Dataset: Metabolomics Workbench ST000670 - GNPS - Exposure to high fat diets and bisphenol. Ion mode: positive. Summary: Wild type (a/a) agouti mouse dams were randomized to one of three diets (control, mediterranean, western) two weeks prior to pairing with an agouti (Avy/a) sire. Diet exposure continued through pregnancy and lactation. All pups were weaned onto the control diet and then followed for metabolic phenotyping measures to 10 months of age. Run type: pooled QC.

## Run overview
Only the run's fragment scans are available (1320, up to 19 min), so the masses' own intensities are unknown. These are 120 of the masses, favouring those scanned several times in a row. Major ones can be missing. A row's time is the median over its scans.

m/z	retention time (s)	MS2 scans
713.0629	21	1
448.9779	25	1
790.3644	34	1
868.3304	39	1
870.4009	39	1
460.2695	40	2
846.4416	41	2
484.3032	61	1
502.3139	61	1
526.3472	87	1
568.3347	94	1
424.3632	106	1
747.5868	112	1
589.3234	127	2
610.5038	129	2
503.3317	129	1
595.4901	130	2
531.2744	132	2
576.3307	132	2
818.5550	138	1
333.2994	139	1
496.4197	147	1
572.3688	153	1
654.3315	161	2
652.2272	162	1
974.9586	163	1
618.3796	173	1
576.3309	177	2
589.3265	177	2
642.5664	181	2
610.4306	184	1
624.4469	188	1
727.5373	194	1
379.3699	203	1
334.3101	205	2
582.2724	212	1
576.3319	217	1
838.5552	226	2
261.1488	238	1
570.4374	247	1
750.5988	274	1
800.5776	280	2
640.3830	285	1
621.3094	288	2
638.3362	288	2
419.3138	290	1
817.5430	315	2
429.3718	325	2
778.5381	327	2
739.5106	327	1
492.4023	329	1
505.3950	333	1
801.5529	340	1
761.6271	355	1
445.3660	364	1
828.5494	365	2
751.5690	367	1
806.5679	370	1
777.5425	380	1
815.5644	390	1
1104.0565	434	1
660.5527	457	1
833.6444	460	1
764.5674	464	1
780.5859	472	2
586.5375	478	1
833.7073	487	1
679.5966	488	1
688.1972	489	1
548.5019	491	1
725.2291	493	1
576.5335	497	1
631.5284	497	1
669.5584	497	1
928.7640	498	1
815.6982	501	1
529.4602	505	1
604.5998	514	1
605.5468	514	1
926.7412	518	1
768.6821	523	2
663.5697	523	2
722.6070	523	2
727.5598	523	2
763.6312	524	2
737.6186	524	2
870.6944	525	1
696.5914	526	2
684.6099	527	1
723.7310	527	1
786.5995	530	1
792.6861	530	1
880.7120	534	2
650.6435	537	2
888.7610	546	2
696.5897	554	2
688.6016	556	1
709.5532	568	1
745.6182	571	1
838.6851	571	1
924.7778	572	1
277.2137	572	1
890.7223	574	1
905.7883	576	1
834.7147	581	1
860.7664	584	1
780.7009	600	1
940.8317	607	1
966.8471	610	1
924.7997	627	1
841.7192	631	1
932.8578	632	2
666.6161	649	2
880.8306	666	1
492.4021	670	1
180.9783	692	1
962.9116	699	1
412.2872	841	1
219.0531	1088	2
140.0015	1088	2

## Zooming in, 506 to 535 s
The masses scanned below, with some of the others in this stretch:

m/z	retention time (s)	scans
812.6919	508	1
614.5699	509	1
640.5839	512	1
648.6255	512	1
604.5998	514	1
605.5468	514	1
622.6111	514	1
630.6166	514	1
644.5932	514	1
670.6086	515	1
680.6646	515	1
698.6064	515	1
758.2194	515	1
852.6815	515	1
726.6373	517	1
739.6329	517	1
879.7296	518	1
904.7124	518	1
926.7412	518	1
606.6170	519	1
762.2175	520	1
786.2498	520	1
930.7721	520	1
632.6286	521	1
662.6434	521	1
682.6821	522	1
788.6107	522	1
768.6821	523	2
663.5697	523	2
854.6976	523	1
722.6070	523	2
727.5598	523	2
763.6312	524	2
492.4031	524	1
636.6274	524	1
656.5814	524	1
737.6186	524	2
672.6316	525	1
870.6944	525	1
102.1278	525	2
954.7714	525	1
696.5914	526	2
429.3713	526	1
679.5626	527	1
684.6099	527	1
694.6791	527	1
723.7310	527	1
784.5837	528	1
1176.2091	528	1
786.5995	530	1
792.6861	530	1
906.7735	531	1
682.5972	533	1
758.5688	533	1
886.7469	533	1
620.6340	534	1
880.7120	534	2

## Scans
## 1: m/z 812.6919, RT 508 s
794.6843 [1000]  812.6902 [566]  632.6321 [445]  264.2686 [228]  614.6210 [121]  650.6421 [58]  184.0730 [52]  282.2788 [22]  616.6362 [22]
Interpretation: Tentative: HexCer 18:1;O2/24:0 (C48H93NO8, [M+H]+).
Peaks:
- 264.2686 = C18H34N+
- 282.2788 = C18H36NO+
- 616.6362 = C42H82NO+
- 632.6321 = C42H82NO2+
- 794.6843 = C48H92NO7+
- 812.6902 = C48H94NO8+ (precursor)

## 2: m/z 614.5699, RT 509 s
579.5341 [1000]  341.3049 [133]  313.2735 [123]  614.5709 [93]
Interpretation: Ion formula probably C37H76NO5+.
Peaks:
- 313.2735 = C19H37O3+
- 341.3049 = C21H41O3+
- 579.5341 = C37H71O4+
- 614.5709 = C37H76NO5+ (precursor)

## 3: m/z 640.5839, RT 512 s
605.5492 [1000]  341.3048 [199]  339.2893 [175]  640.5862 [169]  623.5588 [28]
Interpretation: Ion C39H78NO5+, likely [M+NH4]+ of C39H74O5; structure open. Confidence 1.00.
Peaks:
- 339.2893 = C21H39O3+
- 341.3048 = C21H41O3+
- 605.5492 = C39H73O4+
- 640.5862 = C39H78NO5+ (precursor)

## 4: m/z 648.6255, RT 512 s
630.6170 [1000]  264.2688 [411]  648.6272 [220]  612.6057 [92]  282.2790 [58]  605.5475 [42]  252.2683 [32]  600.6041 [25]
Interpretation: Lipid: Cer 18:1;O2/24:1 (C42H81NO3, [M+H]+).
Peaks:
- 264.2688 = C18H34N+
- 282.2790 = C18H36NO+
- 612.6057 = C42H78NO+
- 630.6170 = C42H80NO2+
- 648.6272 = C42H82NO3+ (precursor)

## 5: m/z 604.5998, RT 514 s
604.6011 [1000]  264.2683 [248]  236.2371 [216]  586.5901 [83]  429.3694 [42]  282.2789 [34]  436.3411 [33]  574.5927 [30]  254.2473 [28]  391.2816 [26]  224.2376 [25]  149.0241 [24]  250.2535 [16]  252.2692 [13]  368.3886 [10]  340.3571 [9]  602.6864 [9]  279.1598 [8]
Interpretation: Ion formula C40H78NO2+; adduct and structure open. Confidence 0.99. Likely class: Sphingolipids.
Peaks:
- 224.2376 = C15H30N+
- 236.2371 = C16H30N+
- 250.2535 = C17H32N+
- 252.2692 = C17H34N+
- 254.2473 = C16H32NO+
- 264.2683 = C18H34N+
- 282.2789 = C18H36NO+
- 368.3886 = C24H50NO+
- 574.5927 = C39H76NO+
- 586.5901 = C40H76NO+
- 604.6011 = C40H78NO2+ (precursor)

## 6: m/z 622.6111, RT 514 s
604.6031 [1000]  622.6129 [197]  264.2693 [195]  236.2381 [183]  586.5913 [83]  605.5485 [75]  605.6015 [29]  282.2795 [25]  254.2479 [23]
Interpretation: Ion C40H80NO3+, likely [M+H]+ of C40H79NO3; structure open. Confidence 0.98.
Peaks:
- 236.2381 = C16H30N+
- 264.2693 = C18H34N+
- 586.5913 = C40H76NO+
- 604.6031 = C40H78NO2+
- 622.6129 = C40H80NO3+ (precursor)

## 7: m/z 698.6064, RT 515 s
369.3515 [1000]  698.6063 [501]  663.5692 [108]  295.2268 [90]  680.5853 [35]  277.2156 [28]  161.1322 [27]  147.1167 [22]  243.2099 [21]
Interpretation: Ion C45H80NO4+, likely [M+NH4]+ of C45H76O4; structure open. Confidence 0.99.
Peaks:
- 295.2268 = C18H31O3+
- 369.3515 = C27H45+
- 663.5692 = C45H75O3+
- 698.6063 = C45H80NO4+ (precursor)

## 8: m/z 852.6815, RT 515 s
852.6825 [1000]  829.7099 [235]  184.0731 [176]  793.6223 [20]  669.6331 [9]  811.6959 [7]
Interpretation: ether phosphatidylcholine; PC O-42:4; C50H94NO7P; [M+H]+.
Peaks:
- 184.0731 = C5H15NO4P+
- 852.6825 = C50H95NO7P+ (precursor)

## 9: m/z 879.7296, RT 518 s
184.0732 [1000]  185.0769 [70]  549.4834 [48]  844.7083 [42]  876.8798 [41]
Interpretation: Ion C52H100N2O6P+, likely [M+H]+ of C52H99N2O6P; structure open. Confidence 0.82.
Peaks:
- 184.0732 = C5H15NO4P+

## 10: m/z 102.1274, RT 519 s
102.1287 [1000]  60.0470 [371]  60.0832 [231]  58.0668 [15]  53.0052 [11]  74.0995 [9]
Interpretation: Ion formula probably C6H16N+.

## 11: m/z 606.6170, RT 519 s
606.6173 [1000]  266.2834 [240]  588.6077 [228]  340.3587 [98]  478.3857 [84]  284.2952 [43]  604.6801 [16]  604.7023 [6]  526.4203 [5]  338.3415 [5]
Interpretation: Ion formula C40H80NO2+; adduct and structure open. Confidence 1.00.
Peaks:
- 266.2834 = C18H36N+
- 284.2952 = C18H38NO+
- 340.3587 = C22H46NO+
- 588.6077 = C40H78NO+
- 606.6173 = C40H80NO2+ (precursor)

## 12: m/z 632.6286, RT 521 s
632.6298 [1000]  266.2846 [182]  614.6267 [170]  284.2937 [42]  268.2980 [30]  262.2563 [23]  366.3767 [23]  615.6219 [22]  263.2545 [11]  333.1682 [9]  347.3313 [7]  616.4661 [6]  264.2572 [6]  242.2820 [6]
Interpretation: Ranked ion formulas (unconfirmed): C42H82NO2+, score 0.28.

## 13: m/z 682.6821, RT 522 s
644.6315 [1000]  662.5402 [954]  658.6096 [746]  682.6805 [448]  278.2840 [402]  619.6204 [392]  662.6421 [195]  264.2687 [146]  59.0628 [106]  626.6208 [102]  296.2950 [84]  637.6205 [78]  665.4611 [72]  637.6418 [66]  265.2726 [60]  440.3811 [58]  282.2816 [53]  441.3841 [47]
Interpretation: Likely inorganic or metal-containing ion. A better scan would help confirm this. Confidence 0.74.

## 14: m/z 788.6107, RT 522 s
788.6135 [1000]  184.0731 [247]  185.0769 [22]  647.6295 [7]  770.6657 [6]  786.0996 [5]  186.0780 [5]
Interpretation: Lipid: PC 36:1 (C44H86NO8P, [M+H]+). Sum composition; the individual chains are not resolved.
Peaks:
- 184.0731 = C5H15NO4P+
- 788.6135 = C44H87NO8P+ (precursor)

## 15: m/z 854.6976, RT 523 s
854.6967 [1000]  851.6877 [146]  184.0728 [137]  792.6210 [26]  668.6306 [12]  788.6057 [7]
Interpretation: Level 3: PC O-42:3 | C50H96NO7P | [M+H]+.
Peaks:
- 184.0728 = C5H15NO4P+
- 854.6967 = C50H97NO7P+ (precursor)

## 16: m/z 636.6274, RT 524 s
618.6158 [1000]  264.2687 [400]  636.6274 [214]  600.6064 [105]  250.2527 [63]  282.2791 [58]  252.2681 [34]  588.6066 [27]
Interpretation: ceramide; Cer 18:1;O2/23:0; C41H81NO3; [M+H]+.
Peaks:
- 250.2527 = C17H32N+
- 264.2687 = C18H34N+
- 282.2791 = C18H36NO+
- 600.6064 = C41H78NO+
- 618.6158 = C41H80NO2+
- 636.6274 = C41H82NO3+ (precursor)

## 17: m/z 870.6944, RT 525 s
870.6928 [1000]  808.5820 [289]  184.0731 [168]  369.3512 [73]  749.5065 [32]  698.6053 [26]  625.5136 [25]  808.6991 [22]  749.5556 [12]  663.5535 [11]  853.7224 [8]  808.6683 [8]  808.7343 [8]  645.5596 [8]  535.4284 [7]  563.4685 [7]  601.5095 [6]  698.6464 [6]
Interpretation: [M+H]+ of PC 42:2, C50H96NO8P (rule-based lipid annotation). Sum composition; the individual chains are not resolved.
Peaks:
- 184.0731 = C5H15NO4P+
- 369.3512 = C27H45+
- 625.5136 = C34H74O7P+
- 870.6928 = C50H97NO8P+ (precursor)

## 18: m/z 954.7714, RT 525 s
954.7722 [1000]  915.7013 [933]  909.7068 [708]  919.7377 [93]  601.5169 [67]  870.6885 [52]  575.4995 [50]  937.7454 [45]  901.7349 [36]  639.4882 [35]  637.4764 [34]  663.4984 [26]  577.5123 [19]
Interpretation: Ion formula probably C57H105NNaO8+. This ion alone may not settle the call.

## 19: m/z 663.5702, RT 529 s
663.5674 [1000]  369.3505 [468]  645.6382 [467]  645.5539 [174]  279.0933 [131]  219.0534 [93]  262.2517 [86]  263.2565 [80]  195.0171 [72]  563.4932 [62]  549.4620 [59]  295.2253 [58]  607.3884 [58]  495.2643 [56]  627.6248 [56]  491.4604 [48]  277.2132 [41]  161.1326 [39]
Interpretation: Ion formula probably C45H75O3+. A better scan would help confirm this.

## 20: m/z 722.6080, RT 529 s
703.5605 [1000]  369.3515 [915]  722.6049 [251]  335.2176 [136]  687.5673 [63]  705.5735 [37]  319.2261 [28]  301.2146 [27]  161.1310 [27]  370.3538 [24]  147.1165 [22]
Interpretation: Ion formula C47H80NO4+; adduct and structure open. A better scan would help confirm this.

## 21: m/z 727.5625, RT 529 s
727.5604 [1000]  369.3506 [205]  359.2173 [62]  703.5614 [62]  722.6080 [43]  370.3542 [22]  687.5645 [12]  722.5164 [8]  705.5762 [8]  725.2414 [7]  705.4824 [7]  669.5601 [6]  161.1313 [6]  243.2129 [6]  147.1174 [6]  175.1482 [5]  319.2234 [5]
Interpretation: Likely the lipid CE 20:4;O2 (C47H76O4, [M+Na]+). This ion alone may not settle the call. Confidence 0.79.

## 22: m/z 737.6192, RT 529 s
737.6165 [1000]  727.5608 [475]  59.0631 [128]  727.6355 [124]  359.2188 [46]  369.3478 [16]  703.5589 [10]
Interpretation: Ion formula probably C47H81N2O4+. This ion alone may not settle the call.

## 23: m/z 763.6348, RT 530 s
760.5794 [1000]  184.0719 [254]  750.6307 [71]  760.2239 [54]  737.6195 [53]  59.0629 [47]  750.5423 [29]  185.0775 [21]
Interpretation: Ion formula probably C49H83N2O4+. This ion alone may not settle the call.

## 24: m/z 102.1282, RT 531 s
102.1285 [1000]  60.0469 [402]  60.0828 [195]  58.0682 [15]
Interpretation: Ion formula probably C6H16N+. May be an in-source fragment.

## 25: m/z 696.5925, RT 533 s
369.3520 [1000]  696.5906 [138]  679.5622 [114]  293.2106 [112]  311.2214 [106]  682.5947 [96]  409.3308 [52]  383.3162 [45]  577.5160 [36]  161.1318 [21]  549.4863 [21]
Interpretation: Ion C45H78NO4+, likely [M+NH4]+ of C45H74O4; structure open. Confidence 0.97.
Peaks:
- 293.2106 = C18H29O3+
- 311.2214 = C18H31O4+
- 369.3520 = C27H45+
- 383.3162 = C23H43O4+
- 409.3308 = C25H45O4+
- 696.5906 = C45H78NO4+ (precursor)

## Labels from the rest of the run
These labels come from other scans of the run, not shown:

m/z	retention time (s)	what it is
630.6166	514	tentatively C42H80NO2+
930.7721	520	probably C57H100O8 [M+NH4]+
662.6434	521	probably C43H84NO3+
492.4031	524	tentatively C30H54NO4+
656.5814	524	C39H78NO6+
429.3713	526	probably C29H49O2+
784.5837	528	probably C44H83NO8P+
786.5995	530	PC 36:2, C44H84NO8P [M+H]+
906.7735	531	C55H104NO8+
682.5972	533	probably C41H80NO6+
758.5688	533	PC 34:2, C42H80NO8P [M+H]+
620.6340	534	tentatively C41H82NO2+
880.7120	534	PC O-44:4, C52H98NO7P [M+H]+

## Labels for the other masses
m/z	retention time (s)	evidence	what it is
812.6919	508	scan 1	tentatively HexCer 18:1;O2/24:0 or an isomer, C48H93NO8 [M+H]+
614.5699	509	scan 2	tentatively C37H76NO5+
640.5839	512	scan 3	probably C39H74O5 [M+NH4]+
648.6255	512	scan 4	Cer 18:1;O2/24:1, C42H81NO3 [M+H]+
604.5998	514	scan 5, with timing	probably [M+H-H2O]+ of the molecule that gives 622.6111 (C40H79NO3)
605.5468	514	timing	probably [M+H-H2O]+ of the molecule that gives 640.5839 (C39H74O5)
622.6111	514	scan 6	probably C40H79NO3 [M+H]+
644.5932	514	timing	probably [M+Na]+ of the molecule that gives 622.6111 (C40H79NO3)
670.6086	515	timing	probably [M+Na]+ of the molecule that gives 648.6255 (Cer 18:1;O2/24:1)
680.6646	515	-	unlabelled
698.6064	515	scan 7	probably C45H76O4 [M+NH4]+
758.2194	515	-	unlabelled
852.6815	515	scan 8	PC O-42:4, C50H94NO7P [M+H]+
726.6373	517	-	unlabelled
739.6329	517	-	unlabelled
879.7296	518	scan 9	probably C52H99N2O6P [M+H]+
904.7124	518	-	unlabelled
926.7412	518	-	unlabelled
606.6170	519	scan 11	C40H80NO2+
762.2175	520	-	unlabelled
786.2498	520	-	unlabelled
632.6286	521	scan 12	unlabelled
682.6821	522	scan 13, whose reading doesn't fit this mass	unlabelled
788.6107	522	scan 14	PC 36:1, C44H86NO8P [M+H]+
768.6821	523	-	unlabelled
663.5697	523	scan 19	tentatively C45H75O3+
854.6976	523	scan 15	PC O-42:3, C50H96NO7P [M+H]+
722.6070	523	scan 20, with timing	probably [M+NH4]+ of the molecule that gives 727.5598 (likely CE 20:4;O2)
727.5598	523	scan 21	likely CE 20:4;O2, C47H76O4 [M+Na]+
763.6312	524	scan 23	tentatively C49H83N2O4+
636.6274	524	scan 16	Cer 18:1;O2/23:0, C41H81NO3 [M+H]+
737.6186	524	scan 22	tentatively C47H81N2O4+
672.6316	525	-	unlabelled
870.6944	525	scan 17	PC 42:2, C50H96NO8P [M+H]+
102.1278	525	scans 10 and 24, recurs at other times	tentatively C6H16N+ (perhaps background, or a peak's tail)
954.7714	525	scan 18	tentatively C57H105NNaO8+
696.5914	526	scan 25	probably C45H74O4 [M+NH4]+
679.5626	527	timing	probably [M+H]+ of the molecule that gives 696.5914 (C45H74O4)
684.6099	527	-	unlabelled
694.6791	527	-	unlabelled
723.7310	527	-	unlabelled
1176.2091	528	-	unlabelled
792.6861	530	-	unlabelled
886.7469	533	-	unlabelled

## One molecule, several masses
- At 512 s, 2 masses probably come from one molecule, C39H74O5: 640.5839 [M+NH4]+ and 605.5468 [M+H-H2O]+.
- At 512 s, 2 masses probably come from one molecule, Cer 18:1;O2/24:1 (C42H81NO3): 648.6255 [M+H]+ and 670.6086 [M+Na]+.
- At 514 s, 3 masses probably come from one molecule, C40H79NO3: 622.6111 [M+H]+, 644.5932 [M+Na]+ and 604.5998 [M+H-H2O]+.
- At 523 s, 2 masses probably come from one molecule, likely CE 20:4;O2 (C47H76O4): 727.5598 [M+Na]+ and 722.6070 [M+NH4]+.
- At 526 s, 2 masses probably come from one molecule, C45H74O4: 696.5914 [M+NH4]+ and 679.5626 [M+H]+.